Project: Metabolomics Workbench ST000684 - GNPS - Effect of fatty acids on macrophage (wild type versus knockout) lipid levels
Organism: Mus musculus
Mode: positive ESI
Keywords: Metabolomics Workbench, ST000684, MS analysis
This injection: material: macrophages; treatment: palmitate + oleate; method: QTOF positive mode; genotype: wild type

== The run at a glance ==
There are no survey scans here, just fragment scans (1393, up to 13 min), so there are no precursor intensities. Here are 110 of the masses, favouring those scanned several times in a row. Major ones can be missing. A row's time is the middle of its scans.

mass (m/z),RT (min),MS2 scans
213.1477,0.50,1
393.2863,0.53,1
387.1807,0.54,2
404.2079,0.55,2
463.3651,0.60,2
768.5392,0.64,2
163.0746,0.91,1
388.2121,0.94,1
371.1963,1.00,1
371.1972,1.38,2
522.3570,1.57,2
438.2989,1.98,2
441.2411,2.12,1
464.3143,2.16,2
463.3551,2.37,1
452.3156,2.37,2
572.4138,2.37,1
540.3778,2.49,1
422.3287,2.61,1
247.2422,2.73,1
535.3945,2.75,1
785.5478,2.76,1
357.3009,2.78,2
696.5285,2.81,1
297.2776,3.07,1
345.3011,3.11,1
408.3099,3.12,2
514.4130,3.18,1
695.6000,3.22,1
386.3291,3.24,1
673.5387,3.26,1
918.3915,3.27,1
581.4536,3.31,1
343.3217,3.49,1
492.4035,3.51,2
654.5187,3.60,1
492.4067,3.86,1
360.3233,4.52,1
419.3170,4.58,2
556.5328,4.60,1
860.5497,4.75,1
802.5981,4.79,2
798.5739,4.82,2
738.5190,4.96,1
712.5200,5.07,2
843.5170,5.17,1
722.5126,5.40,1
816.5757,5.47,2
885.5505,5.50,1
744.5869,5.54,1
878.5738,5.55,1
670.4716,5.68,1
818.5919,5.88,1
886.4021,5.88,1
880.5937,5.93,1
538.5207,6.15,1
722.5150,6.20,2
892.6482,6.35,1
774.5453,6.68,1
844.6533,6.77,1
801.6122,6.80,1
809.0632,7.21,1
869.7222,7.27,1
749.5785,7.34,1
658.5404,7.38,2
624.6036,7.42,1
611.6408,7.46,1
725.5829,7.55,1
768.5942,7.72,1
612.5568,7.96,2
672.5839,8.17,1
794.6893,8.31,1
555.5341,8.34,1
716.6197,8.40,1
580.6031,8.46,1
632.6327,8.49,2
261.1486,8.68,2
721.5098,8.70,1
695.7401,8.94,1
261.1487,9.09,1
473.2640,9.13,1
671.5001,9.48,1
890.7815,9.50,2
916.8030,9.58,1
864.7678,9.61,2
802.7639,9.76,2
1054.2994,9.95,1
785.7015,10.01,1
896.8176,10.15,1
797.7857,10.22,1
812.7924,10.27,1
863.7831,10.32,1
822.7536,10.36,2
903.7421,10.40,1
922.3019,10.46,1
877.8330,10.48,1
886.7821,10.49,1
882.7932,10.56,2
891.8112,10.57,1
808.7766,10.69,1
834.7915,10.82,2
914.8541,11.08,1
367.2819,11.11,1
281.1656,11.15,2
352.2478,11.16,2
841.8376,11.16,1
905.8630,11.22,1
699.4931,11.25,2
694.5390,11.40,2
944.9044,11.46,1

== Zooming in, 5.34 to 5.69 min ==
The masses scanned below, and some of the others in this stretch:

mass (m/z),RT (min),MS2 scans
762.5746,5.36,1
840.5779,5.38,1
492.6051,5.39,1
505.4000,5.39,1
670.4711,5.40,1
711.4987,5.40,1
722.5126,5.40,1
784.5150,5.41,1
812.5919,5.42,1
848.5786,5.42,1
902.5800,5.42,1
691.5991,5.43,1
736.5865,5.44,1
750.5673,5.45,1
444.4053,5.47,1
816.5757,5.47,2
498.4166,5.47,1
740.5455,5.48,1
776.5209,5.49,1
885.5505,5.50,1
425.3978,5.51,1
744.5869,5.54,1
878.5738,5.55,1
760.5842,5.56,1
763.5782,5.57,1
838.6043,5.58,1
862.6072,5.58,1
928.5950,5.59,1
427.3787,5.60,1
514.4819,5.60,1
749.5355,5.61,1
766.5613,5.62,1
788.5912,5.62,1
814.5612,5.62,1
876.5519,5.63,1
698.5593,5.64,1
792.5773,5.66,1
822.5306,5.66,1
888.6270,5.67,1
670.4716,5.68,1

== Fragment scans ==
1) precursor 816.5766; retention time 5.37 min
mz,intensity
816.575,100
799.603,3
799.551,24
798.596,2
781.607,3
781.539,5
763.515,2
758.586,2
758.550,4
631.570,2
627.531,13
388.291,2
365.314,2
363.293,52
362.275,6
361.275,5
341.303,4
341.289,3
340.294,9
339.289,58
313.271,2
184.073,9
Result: Composition C44H83NO10P+; not identified further. Confidence 0.98. Likely class: Glycerophospholipids.
Peak assignments: m/z 816.575 C44H83NO10P+ (precursor) | m/z 799.551 C44H80O10P+ (loss of NH3) | m/z 781.539 C44H78O9P+ (loss of H2O + NH3) | m/z 627.531 C41H71O4+ | m/z 363.293 C26H37N+• | m/z 361.275 C23H37O3+ | m/z 341.303 C21H41O3+ | m/z 339.289 C21H39O3+ | m/z 184.073 C5H15NO4P+

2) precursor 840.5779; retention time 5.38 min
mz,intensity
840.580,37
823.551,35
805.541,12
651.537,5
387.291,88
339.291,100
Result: C46H83NO10P+; most likely C46H79O10P as [M+NH4]+. No structure assigned. Confidence 0.98. Likely class: Glycerophospholipids.
Peak assignments: m/z 840.580 C46H83NO10P+ (precursor) | m/z 823.551 C46H80O10P+ (loss of NH3) | m/z 805.541 C46H78O9P+ (loss of H2O + NH3) | m/z 387.291 C25H39O3+ | m/z 339.291 C21H39O3+

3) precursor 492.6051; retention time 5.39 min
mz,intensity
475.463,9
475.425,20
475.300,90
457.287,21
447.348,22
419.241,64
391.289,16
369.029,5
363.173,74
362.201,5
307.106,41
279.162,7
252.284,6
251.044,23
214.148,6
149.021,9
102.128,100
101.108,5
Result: Fragments with one fitting formula: 102.128 C6H16N+, 101.108 C5H13N2+.

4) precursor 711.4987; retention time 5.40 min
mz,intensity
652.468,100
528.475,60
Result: Best ion formula, uncertain: C42H67N2O7+. This ion alone may not settle the call. Confidence 0.50.
Peak assignments: m/z 652.468 C41H64O6+• | m/z 528.475 C35H62NO2+

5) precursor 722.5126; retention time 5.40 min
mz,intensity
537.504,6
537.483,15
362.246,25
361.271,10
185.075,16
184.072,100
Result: Composition C41H73NO7P+; not identified further. Confidence 0.99. Likely class: Glycerophospholipids.
Peak assignments: m/z 537.504 C38H65O+ | m/z 184.072 C5H15NO4P+

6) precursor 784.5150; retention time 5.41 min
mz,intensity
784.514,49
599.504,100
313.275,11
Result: Composition C42H75NO10P+; not identified further. Confidence 1.00. Likely class: Glycerophospholipids.
Peak assignments: m/z 784.514 C42H75NO10P+ (precursor) | m/z 599.504 C39H67O4+ | m/z 313.275 C19H37O3+

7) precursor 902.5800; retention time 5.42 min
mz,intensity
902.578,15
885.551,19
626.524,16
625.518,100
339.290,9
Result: [M+NH4]+ of PI 38:5, C47H81O13P (rule-based lipid annotation).
Peak assignments: m/z 902.578 C47H85NO13P+ (precursor) | m/z 885.551 C47H82O13P+ (loss of NH3) | m/z 339.290 C21H39O3+

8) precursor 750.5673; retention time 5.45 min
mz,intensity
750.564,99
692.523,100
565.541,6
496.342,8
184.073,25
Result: Ranked ion formulas (unconfirmed): C47H76NO6+ 0.15.

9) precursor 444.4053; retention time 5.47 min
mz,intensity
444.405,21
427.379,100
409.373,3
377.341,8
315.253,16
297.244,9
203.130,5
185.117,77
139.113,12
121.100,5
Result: Composition C26H54NO4+; not identified further. Confidence 1.00.
Peak assignments: m/z 444.405 C26H54NO4+ (precursor) | m/z 427.379 C26H51O4+ (loss of NH3) | m/z 377.341 C25H45O2+ | m/z 315.253 C18H35O4+ | m/z 185.117 C10H17O3+ | m/z 139.113 C9H15O+ | m/z 121.100 C9H13+

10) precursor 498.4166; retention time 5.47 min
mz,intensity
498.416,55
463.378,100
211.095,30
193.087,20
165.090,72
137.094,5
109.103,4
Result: C29H56NO5+; most likely C29H52O5 as [M+NH4]+. No structure assigned. Confidence 0.98.
Peak assignments: m/z 498.416 C29H56NO5+ (precursor) | m/z 463.378 C29H51O4+ (loss of H2O + NH3) | m/z 211.095 C11H15O4+ | m/z 193.087 C11H13O3+ | m/z 165.090 C10H13O2+

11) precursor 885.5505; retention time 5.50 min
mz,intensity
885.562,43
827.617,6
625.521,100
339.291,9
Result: C47H82O13P+; most likely C47H81O13P as [M+H]+. No structure assigned. Confidence 0.96.
Peak assignments: m/z 625.521 C41H69O4+ | m/z 339.291 C21H39O3+

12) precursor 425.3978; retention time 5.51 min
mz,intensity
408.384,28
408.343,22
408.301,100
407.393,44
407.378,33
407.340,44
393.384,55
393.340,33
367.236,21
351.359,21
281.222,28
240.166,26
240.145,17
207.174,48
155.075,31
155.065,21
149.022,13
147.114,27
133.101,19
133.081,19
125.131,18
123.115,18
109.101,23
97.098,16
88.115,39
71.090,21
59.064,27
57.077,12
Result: Fragments with one fitting formula: 133.101 C10H13+, 109.101 C8H13+.

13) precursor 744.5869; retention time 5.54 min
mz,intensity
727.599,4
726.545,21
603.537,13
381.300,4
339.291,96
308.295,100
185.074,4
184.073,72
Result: ether phosphatidylcholine; PC O-34:2; C42H82NO7P; [M+H]+.
Peak assignments: m/z 603.537 C39H71O4+ | m/z 308.295 C20H38NO+ | m/z 184.073 C5H15NO4P+

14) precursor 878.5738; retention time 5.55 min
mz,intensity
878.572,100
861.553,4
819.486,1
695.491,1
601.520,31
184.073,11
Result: Composition C45H85NO13P+; not identified further. Confidence 0.95. Likely class: Glycerophospholipids.
Peak assignments: m/z 878.572 C45H85NO13P+ (precursor) | m/z 861.553 C45H82O13P+ (loss of NH3) | m/z 601.520 C39H69O4+ | m/z 184.073 C5H15NO4P+

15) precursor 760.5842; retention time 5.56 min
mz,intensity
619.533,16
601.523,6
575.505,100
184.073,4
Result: Best ion formula, uncertain: C42H83NO8P+. Confidence 0.68. Likely class: Glycerophospholipids.
Peak assignments: m/z 619.533 C39H71O5+ | m/z 601.523 C39H69O4+ | m/z 575.505 C37H67O4+ | m/z 184.073 C5H15NO4P+

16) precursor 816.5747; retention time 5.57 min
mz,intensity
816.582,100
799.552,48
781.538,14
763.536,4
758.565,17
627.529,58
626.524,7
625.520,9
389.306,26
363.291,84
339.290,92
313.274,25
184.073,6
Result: [M+NH4]+ of PG 38:4, C44H79O10P (rule-based lipid annotation).
Peak assignments: m/z 816.582 C44H83NO10P+ (precursor) | m/z 799.552 C44H80O10P+ (loss of NH3) | m/z 781.538 C44H78O9P+ (loss of H2O + NH3) | m/z 758.565 C42H81NO8P+ (loss of C2H2O2) | m/z 626.524 C37H73NO4P+ | m/z 389.306 C25H41O3+ | m/z 363.291 C23H39O3+ | m/z 339.290 C21H39O3+ | m/z 313.274 C19H37O3+

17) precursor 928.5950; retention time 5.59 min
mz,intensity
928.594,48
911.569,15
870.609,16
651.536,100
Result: [M+NH4]+ of PI 40:6, C49H83O13P (rule-based lipid annotation).
Peak assignments: m/z 928.594 C49H87NO13P+ (precursor) | m/z 911.569 C49H84O13P+ (loss of NH3)

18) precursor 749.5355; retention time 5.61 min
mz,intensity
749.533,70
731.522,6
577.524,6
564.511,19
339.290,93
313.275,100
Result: C40H78O10P+; most likely C40H77O10P as [M+H]+. No structure assigned. Confidence 0.96. Likely class: Glycerophospholipids.
Peak assignments: m/z 749.533 C40H78O10P+ (precursor) | m/z 731.522 C40H76O9P+ (loss of H2O) | m/z 339.290 C21H39O3+ | m/z 313.275 C19H37O3+

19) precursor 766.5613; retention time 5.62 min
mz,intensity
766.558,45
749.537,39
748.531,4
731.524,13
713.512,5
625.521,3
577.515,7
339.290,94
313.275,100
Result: Appears at about the same time as scan 18, and the two masses fit one molecule, C40H77O10P, as [M+H]+ there and [M+NH4]+ here. So this ion is probably C40H81NO10P+.
Peak assignments: m/z 766.558 C40H81NO10P+ (precursor) | m/z 749.537 C40H78O10P+ (loss of NH3) | m/z 731.524 C40H76O9P+ (loss of H2O + NH3) | m/z 713.512 C40H74O8P+ (loss of 2 H2O + NH3) | m/z 339.290 C21H39O3+ | m/z 313.275 C19H37O3+

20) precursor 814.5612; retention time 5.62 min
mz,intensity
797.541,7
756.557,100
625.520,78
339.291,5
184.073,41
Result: Composition C44H81NO10P+; not identified further. Confidence 0.93. Likely class: Glycerophospholipids.
Peak assignments: m/z 339.291 C21H39O3+ | m/z 184.073 C5H15NO4P+

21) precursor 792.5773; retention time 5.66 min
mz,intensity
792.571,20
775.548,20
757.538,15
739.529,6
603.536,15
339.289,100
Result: C42H83NO10P+; most likely C42H79O10P as [M+NH4]+. No structure assigned. Confidence 0.97. Likely class: Glycerophospholipids.
Peak assignments: m/z 792.571 C42H83NO10P+ (precursor) | m/z 775.548 C42H80O10P+ (loss of NH3) | m/z 757.538 C42H78O9P+ (loss of H2O + NH3) | m/z 739.529 C42H76O8P+ (loss of 2 H2O + NH3) | m/z 603.536 C39H71O4+ | m/z 339.289 C21H39O3+

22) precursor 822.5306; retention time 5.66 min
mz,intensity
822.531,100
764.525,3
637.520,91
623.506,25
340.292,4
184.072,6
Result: Level 3: PS 39:6 | C45H76NO10P | [M+H]+.

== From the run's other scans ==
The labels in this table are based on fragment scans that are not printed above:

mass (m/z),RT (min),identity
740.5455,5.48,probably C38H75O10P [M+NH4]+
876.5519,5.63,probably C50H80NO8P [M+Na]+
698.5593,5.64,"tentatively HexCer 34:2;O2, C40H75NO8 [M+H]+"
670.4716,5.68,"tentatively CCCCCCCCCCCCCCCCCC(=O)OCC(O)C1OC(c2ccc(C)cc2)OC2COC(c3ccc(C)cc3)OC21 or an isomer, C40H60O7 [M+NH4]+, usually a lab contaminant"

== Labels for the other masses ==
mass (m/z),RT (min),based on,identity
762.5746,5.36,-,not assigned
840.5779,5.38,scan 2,probably C46H79O10P [M+NH4]+
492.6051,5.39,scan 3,not assigned
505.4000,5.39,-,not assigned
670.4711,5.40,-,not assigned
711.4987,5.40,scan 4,tentatively C42H67N2O7+
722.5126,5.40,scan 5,C41H73NO7P+
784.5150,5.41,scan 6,C42H75NO10P+
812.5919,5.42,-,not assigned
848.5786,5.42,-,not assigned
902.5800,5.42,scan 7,"PI 38:5, C47H81O13P [M+NH4]+"
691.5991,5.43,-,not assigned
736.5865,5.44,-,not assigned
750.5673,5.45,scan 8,not assigned
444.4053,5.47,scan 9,C26H54NO4+
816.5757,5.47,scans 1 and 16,"PG 38:4 or its isomer BMP, C44H79O10P [M+NH4]+"
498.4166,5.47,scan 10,probably C29H52O5 [M+NH4]+
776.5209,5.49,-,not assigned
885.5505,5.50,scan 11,probably C47H81O13P [M+H]+
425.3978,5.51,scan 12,not assigned
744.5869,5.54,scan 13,"PC O-34:2, C42H82NO7P [M+H]+"
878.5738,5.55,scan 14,C45H85NO13P+
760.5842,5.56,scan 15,tentatively C42H83NO8P+
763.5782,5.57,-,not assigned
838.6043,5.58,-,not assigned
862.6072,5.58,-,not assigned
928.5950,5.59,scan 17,"PI 40:6, C49H83O13P [M+NH4]+"
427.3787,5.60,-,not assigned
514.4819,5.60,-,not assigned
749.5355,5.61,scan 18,probably C40H77O10P [M+H]+
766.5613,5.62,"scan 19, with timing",probably [M+NH4]+ of the molecule that gives 749.5355 (C40H77O10P)
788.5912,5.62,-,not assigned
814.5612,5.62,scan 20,C44H81NO10P+
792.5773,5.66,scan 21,probably C42H79O10P [M+NH4]+
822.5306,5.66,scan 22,"PS 39:6, C45H76NO10P [M+H]+"
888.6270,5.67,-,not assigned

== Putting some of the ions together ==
- At 5.61 min, 2 masses probably come from one molecule, C40H77O10P: 749.5355 [M+H]+ and 766.5613 [M+NH4]+.